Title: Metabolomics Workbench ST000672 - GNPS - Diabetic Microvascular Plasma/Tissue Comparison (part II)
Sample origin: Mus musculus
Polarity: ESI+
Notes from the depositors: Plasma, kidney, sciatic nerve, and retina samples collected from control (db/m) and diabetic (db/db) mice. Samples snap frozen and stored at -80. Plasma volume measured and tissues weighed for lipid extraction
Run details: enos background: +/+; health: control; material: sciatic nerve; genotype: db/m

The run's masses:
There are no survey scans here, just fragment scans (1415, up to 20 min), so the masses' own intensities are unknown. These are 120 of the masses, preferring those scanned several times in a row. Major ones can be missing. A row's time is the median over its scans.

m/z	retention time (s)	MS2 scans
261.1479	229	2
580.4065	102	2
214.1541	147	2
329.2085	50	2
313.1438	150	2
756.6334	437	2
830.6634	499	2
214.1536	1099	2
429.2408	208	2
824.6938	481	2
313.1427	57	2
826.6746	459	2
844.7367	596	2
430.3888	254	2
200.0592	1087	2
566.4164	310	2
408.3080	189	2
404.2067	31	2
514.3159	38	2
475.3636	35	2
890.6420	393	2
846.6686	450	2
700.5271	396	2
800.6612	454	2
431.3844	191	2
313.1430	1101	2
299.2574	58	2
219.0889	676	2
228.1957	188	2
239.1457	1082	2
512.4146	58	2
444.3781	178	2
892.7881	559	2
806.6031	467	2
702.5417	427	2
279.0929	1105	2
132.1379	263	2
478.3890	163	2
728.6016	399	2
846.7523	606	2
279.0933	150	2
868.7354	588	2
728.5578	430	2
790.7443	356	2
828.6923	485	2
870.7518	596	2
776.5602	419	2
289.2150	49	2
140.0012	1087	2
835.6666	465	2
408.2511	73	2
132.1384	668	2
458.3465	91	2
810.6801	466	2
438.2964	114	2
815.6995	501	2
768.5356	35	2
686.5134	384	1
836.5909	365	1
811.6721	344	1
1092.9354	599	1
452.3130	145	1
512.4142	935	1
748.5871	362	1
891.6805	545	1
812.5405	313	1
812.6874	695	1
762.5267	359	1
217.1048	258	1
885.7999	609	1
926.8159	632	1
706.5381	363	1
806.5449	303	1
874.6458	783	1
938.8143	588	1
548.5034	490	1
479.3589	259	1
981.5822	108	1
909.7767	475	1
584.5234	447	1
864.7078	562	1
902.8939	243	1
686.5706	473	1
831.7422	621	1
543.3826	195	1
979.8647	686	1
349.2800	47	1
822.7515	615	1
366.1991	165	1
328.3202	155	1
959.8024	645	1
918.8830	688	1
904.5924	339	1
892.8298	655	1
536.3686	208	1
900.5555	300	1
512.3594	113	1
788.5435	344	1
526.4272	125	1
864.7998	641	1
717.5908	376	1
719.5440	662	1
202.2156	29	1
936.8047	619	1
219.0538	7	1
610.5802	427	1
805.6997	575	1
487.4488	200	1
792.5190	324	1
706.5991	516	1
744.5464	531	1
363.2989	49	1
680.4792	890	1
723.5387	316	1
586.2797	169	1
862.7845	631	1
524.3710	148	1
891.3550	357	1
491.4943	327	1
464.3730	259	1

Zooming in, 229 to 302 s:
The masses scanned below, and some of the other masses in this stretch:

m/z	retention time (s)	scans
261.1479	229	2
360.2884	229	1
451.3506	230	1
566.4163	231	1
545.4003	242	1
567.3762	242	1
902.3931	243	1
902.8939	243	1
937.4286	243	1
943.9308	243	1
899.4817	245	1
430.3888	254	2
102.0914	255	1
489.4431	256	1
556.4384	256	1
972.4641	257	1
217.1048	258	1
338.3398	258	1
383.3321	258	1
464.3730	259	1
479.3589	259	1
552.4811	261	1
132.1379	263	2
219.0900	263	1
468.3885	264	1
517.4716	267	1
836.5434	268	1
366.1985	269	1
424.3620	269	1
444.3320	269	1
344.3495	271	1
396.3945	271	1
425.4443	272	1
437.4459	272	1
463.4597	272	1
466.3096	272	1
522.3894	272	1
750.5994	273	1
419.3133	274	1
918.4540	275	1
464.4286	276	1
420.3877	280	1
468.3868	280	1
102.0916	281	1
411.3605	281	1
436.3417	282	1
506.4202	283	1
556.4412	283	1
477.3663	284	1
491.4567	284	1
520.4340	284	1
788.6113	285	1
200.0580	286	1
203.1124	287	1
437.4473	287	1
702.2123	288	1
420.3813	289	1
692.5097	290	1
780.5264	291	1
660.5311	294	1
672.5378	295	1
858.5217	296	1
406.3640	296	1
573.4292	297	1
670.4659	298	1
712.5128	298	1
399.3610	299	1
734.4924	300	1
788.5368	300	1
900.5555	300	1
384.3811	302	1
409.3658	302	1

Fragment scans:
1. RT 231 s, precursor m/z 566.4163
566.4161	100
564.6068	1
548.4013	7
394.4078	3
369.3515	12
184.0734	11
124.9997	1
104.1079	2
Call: Lipid: LPC 21:0 (C29H60NO7P, [M+H]+).
Assigned peaks:
- m/z 566.4161 precursor
- m/z 369.3515 C27H45+
- m/z 184.0734 C5H15NO4P+
- m/z 124.9997 C2H6O4P+
- m/z 104.1079 C5H14NO+

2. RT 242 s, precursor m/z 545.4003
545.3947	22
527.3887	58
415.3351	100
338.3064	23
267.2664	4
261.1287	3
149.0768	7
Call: C29H57N2O5S+; most likely C29H56N2O5S as [M+H]+. No structure assigned.
Assigned peaks:
- m/z 545.3947 precursor
- m/z 527.3887 C29H55N2O4S+ (loss of H2O)
- m/z 338.3064 C21H40NO2+
Ranked candidates for C29H56N2O5S [M+H]+:
- CCCCCCCCCCCCCCCCCC(=O)SCCNC(=O)CCNC(=O)C(O)C(C)(C)CO (in silico): 17%
- something else: 83%

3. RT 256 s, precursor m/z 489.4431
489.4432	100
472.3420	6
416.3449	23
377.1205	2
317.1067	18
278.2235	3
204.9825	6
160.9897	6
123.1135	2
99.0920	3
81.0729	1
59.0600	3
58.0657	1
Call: Tentative composition C31H57N2O2+. This scan alone may not settle the call.

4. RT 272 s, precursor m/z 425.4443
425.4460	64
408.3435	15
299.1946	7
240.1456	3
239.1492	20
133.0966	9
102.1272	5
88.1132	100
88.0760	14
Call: Formula candidates: C27H57N2O+ 0.16. By mass alone: 133.0966 C5H13N2O2+, 102.1272 C6H16N+, 88.1132 C5H14N+, 88.0760 C4H10NO+.

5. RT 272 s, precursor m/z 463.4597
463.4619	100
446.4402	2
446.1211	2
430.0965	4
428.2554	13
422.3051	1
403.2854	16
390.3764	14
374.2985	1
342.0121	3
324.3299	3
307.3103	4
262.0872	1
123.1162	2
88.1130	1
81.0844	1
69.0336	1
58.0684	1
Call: By mass alone: 123.1162 C9H15+, 88.1130 C5H14N+.

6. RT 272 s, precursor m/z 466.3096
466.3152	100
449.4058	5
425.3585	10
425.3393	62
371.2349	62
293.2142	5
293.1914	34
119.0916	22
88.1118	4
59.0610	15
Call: By mass alone: 88.1118 C5H14N+, 59.0610 C2H7N2+.

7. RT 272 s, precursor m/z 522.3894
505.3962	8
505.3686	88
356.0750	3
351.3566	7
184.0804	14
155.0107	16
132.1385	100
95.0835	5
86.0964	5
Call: Formula candidates: C27H57NO6P+ 0.38. By mass alone: 132.1385 C7H18NO+.

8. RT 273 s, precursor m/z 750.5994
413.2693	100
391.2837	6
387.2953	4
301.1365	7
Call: Formula candidates: C41H85NO8P+ 0.81. If right, neutral C41H84NO8P, [M+H]+. If C41H85NO8P+: peaks explained: 413.2693 C19H42O7P+, 391.2837 C24H39O4+.

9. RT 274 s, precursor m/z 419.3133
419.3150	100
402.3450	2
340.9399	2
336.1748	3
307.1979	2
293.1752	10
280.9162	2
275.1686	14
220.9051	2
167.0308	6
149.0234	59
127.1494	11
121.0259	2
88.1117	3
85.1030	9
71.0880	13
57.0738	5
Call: Tentative composition C26H43O4+. This scan alone may not settle the call.
Assigned peaks:
- m/z 419.3150 precursor
- m/z 293.1752 C17H25O4+
- m/z 149.0234 C8H5O3+
- m/z 127.1494 C9H19+

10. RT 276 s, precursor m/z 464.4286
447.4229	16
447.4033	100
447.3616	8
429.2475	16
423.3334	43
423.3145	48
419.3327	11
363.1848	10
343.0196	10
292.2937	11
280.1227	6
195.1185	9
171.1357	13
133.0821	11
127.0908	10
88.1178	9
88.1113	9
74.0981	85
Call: Tentative composition C26H58NO5+. This scan alone may not settle the call.

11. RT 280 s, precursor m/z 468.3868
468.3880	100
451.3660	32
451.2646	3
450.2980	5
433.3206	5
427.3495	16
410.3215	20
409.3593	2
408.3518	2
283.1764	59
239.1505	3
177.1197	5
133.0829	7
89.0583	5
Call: C24H54NO7+; most likely C24H50O7 as [M+NH4]+. No structure assigned. Class: Organooxygen compounds. This scan alone may not settle the call.
Assigned peaks:
- m/z 468.3880 precursor
- m/z 451.3660 C24H51O7+ (loss of NH3)
- m/z 283.1764 C12H27O7+
- m/z 239.1505 C10H23O6+
Ranked candidates for C24H50O7 [M+NH4]+:
- Hexaethylene glycol monododecyl ether, CCCCCCCCCCCCOCCOCCOCCOCCOCCOCCO: 41%
- CCCCCCCCCCC(C)OCCOCCOCCOCCOCCOCCO (in silico): 4%
- CCCCCCCC(CCCC)OCCOCCOCCOCCOCCOCCO: 3%
- something else: 52%

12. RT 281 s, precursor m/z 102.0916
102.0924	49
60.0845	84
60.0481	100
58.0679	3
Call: Tentative composition C5H12NO+.

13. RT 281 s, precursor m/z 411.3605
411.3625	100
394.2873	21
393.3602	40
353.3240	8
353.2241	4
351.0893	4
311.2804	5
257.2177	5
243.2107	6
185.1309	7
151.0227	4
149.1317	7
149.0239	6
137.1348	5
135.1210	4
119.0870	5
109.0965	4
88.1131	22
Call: Tentative composition C29H47O+. This scan alone may not settle the call.

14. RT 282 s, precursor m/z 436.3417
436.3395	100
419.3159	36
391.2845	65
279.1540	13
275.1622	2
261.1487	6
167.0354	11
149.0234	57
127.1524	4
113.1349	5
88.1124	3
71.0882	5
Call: Mass differences fit NH3 to 419.3159, C2H7N to 391.2845.

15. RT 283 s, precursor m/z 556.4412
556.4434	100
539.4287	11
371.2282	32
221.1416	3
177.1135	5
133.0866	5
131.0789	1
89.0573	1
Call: [M+NH4]+ of C28H58O9; a weak lead is Octaethylene glycol monododecyl ether, CCCCCCCCCCCCOCCOCCOCCOCCOCCOCCOCCOCCO or something close to it.
Assigned peaks:
- m/z 556.4434 precursor
- m/z 371.2282 C16H35O9+
- m/z 177.1135 C8H17O4+
- m/z 133.0866 C6H13O3+
Ranked candidates for C28H58O9 [M+NH4]+:
- Octaethylene glycol monododecyl ether, CCCCCCCCCCCCOCCOCCOCCOCCOCCOCCOCCOCCO: 34%
- CCCCCCCCCCC(C)OCCOCCOCCOCCOCCOCCOCCOCCO (in silico): 4%
- something else: 62%

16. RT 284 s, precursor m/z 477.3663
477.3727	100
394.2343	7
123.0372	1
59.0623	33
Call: Tentative composition C28H49N2O4+. Another ion of the same compound would help confirm this.

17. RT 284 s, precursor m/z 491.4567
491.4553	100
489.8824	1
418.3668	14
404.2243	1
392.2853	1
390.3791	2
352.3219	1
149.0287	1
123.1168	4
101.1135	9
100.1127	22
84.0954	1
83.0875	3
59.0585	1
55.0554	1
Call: [M+H]+ of C31H58N2O2; a weak lead is CCCCCCCCCCCCCCCCCCC1CC(=O)N(C2CC(C)(C)NC(C)(C)C2)C1=O or something close to it. This scan alone may not settle the call.
Assigned peaks:
- m/z 491.4553 precursor
- m/z 418.3668 C27H48NO2+ (loss of C4H11N)
- m/z 352.3219 C22H42NO2+
- m/z 123.1168 C9H15+
- m/z 100.1127 C6H14N+

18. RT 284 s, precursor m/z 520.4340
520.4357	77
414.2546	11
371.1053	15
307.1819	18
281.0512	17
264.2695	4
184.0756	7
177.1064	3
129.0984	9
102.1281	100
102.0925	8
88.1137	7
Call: Formula candidates: C32H58NO4+ 0.52. If C32H58NO4+: assigned ions: 264.2695 C18H34N+, 184.0756 C12H10NO+, 102.1281 C6H16N+, 102.0925 C5H12NO+.

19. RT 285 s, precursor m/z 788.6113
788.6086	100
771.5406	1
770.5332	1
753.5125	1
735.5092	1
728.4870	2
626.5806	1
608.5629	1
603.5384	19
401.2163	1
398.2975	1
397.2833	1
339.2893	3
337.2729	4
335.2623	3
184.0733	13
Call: phosphatidylcholine; PC 36:1; C44H86NO8P; [M+H]+.
Assigned peaks:
- m/z 608.5629 C38H74NO4+
- m/z 603.5384 C39H71O4+
- m/z 339.2893 C21H39O3+
- m/z 337.2729 C21H37O3+
- m/z 335.2623 C24H33N+•
- m/z 184.0733 C5H15NO4P+

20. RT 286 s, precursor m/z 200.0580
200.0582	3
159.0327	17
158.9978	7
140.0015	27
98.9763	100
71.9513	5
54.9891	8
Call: Likely calcium adduct ion: CaC7H14NO3+.

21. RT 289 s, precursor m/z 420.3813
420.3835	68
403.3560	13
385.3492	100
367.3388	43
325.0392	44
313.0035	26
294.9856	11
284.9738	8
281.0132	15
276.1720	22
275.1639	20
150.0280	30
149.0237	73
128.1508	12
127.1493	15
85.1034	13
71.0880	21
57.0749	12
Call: Tentative composition C27H50NO2+.

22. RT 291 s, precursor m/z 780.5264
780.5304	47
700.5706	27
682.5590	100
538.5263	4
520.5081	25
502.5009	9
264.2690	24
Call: Composition C40H78NO11S+; not identified further.

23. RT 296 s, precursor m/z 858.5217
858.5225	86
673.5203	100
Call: PS 42:9, C48H76NO10P, [M+H]+; phosphatidylserine by its class-specific fragments.

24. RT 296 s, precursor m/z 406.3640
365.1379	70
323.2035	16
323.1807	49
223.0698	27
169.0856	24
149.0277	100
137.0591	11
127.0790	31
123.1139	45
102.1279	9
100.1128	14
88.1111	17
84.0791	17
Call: By mass alone: 102.1279 C6H16N+, 100.1128 C6H14N+.

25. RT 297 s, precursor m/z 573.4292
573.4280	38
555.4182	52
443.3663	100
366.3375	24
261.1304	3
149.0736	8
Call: C31H61N2O5S+; most likely C31H60N2O5S as [M+H]+. No structure assigned.
Assigned peaks:
- m/z 573.4280 precursor
- m/z 555.4182 C31H59N2O4S+ (loss of H2O)
- m/z 366.3375 C23H44NO2+
Ranked candidates for C31H60N2O5S [M+H]+:
- CCCCCCCCCCCCCCCCCCCC(=O)SCCNC(=O)CCNC(=O)C(O)C(C)(C)CO (in silico): 21%
- something else: 79%

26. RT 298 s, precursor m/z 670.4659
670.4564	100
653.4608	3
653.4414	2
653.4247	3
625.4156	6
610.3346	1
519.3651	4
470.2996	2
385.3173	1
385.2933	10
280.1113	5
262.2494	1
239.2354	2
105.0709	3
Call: Mass differences fit NH3 to 653.4414. By mass alone: 105.0709 C8H9+.

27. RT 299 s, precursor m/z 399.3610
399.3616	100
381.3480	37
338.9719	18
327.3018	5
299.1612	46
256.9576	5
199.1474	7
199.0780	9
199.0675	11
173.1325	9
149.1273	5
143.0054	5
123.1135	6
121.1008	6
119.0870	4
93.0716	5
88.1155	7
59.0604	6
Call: Tentative composition C28H47O+.

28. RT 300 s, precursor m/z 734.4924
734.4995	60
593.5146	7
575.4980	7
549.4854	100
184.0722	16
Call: phosphatidylserine; PS 32:1; C38H72NO10P; [M+H]+.
Assigned peaks:
- m/z 734.4995 precursor
- m/z 593.5146 C37H69O5+

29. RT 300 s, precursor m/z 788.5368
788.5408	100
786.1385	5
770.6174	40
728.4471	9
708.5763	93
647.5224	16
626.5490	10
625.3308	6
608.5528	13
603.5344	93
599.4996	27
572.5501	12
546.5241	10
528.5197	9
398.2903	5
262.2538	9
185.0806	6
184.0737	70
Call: Tentative composition C42H79NO10P+. This scan alone may not settle the call.
Assigned peaks:
- m/z 788.5408 precursor
- m/z 708.5763 C42H78NO7+ (loss of HPO3)
- m/z 647.5224 C40H71O6+
- m/z 603.5344 C39H71O4+
- m/z 546.5241 C36H68NO2+
- m/z 398.2903 C22H40NO5+
- m/z 262.2538 C18H32N+
- m/z 185.0806 C9H13O4+
- m/z 184.0737 C5H15NO4P+

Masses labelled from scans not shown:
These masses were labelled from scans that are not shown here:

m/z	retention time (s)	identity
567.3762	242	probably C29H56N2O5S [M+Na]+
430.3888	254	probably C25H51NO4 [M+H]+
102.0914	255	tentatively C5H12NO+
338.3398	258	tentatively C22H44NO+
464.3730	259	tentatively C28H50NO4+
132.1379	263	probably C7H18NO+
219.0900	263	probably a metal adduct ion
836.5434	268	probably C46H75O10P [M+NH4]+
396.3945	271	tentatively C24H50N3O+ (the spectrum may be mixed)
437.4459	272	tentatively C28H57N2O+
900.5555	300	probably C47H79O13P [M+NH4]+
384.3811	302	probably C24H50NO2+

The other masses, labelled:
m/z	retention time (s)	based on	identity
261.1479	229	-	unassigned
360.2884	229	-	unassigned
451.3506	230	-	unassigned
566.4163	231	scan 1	LPC 21:0, C29H60NO7P [M+H]+
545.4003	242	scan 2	probably C29H56N2O5S [M+H]+
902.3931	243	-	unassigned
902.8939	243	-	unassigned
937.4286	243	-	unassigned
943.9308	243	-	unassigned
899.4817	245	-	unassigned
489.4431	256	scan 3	tentatively C31H57N2O2+
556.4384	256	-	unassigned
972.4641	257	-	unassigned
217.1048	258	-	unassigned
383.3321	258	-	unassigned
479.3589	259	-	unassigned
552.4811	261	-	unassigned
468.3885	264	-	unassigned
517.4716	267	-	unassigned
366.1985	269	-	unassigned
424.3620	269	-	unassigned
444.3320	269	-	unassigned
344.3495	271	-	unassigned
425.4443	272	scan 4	unassigned
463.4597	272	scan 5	unassigned
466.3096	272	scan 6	unassigned
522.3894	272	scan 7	unassigned
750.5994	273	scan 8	unassigned
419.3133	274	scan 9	tentatively C26H43O4+
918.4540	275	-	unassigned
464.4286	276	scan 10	tentatively C26H58NO5+
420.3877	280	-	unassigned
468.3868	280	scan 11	probably C24H50O7 [M+NH4]+
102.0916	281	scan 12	tentatively C5H12NO+
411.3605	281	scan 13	tentatively C29H47O+
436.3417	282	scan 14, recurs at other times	unassigned (perhaps background, or a peak's tail)
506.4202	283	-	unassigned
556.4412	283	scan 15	tentatively Octaethylene glycol monododecyl ether or an isomer, C28H58O9 [M+NH4]+, usually a lab contaminant
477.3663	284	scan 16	tentatively C28H49N2O4+
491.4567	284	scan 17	tentatively CCCCCCCCCCCCCCCCCCC1CC(=O)N(C2CC(C)(C)NC(C)(C)C2)C1=O or an isomer, C31H58N2O2 [M+H]+, usually a lab contaminant
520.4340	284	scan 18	unassigned
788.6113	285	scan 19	PC 36:1, C44H86NO8P [M+H]+
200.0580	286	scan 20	probably a calcium adduct ion
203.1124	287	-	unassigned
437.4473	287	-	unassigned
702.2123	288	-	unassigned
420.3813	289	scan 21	tentatively C27H50NO2+
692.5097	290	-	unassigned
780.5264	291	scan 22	probably C40H78NO11S+
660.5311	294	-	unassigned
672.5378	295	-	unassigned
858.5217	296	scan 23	PS 42:9, C48H76NO10P [M+H]+
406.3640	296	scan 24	unassigned
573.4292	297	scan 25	probably C31H60N2O5S [M+H]+
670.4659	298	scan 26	unassigned
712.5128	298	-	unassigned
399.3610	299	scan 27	tentatively C28H47O+
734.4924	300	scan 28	PS 32:1, C38H72NO10P [M+H]+
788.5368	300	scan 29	tentatively C42H79NO10P+
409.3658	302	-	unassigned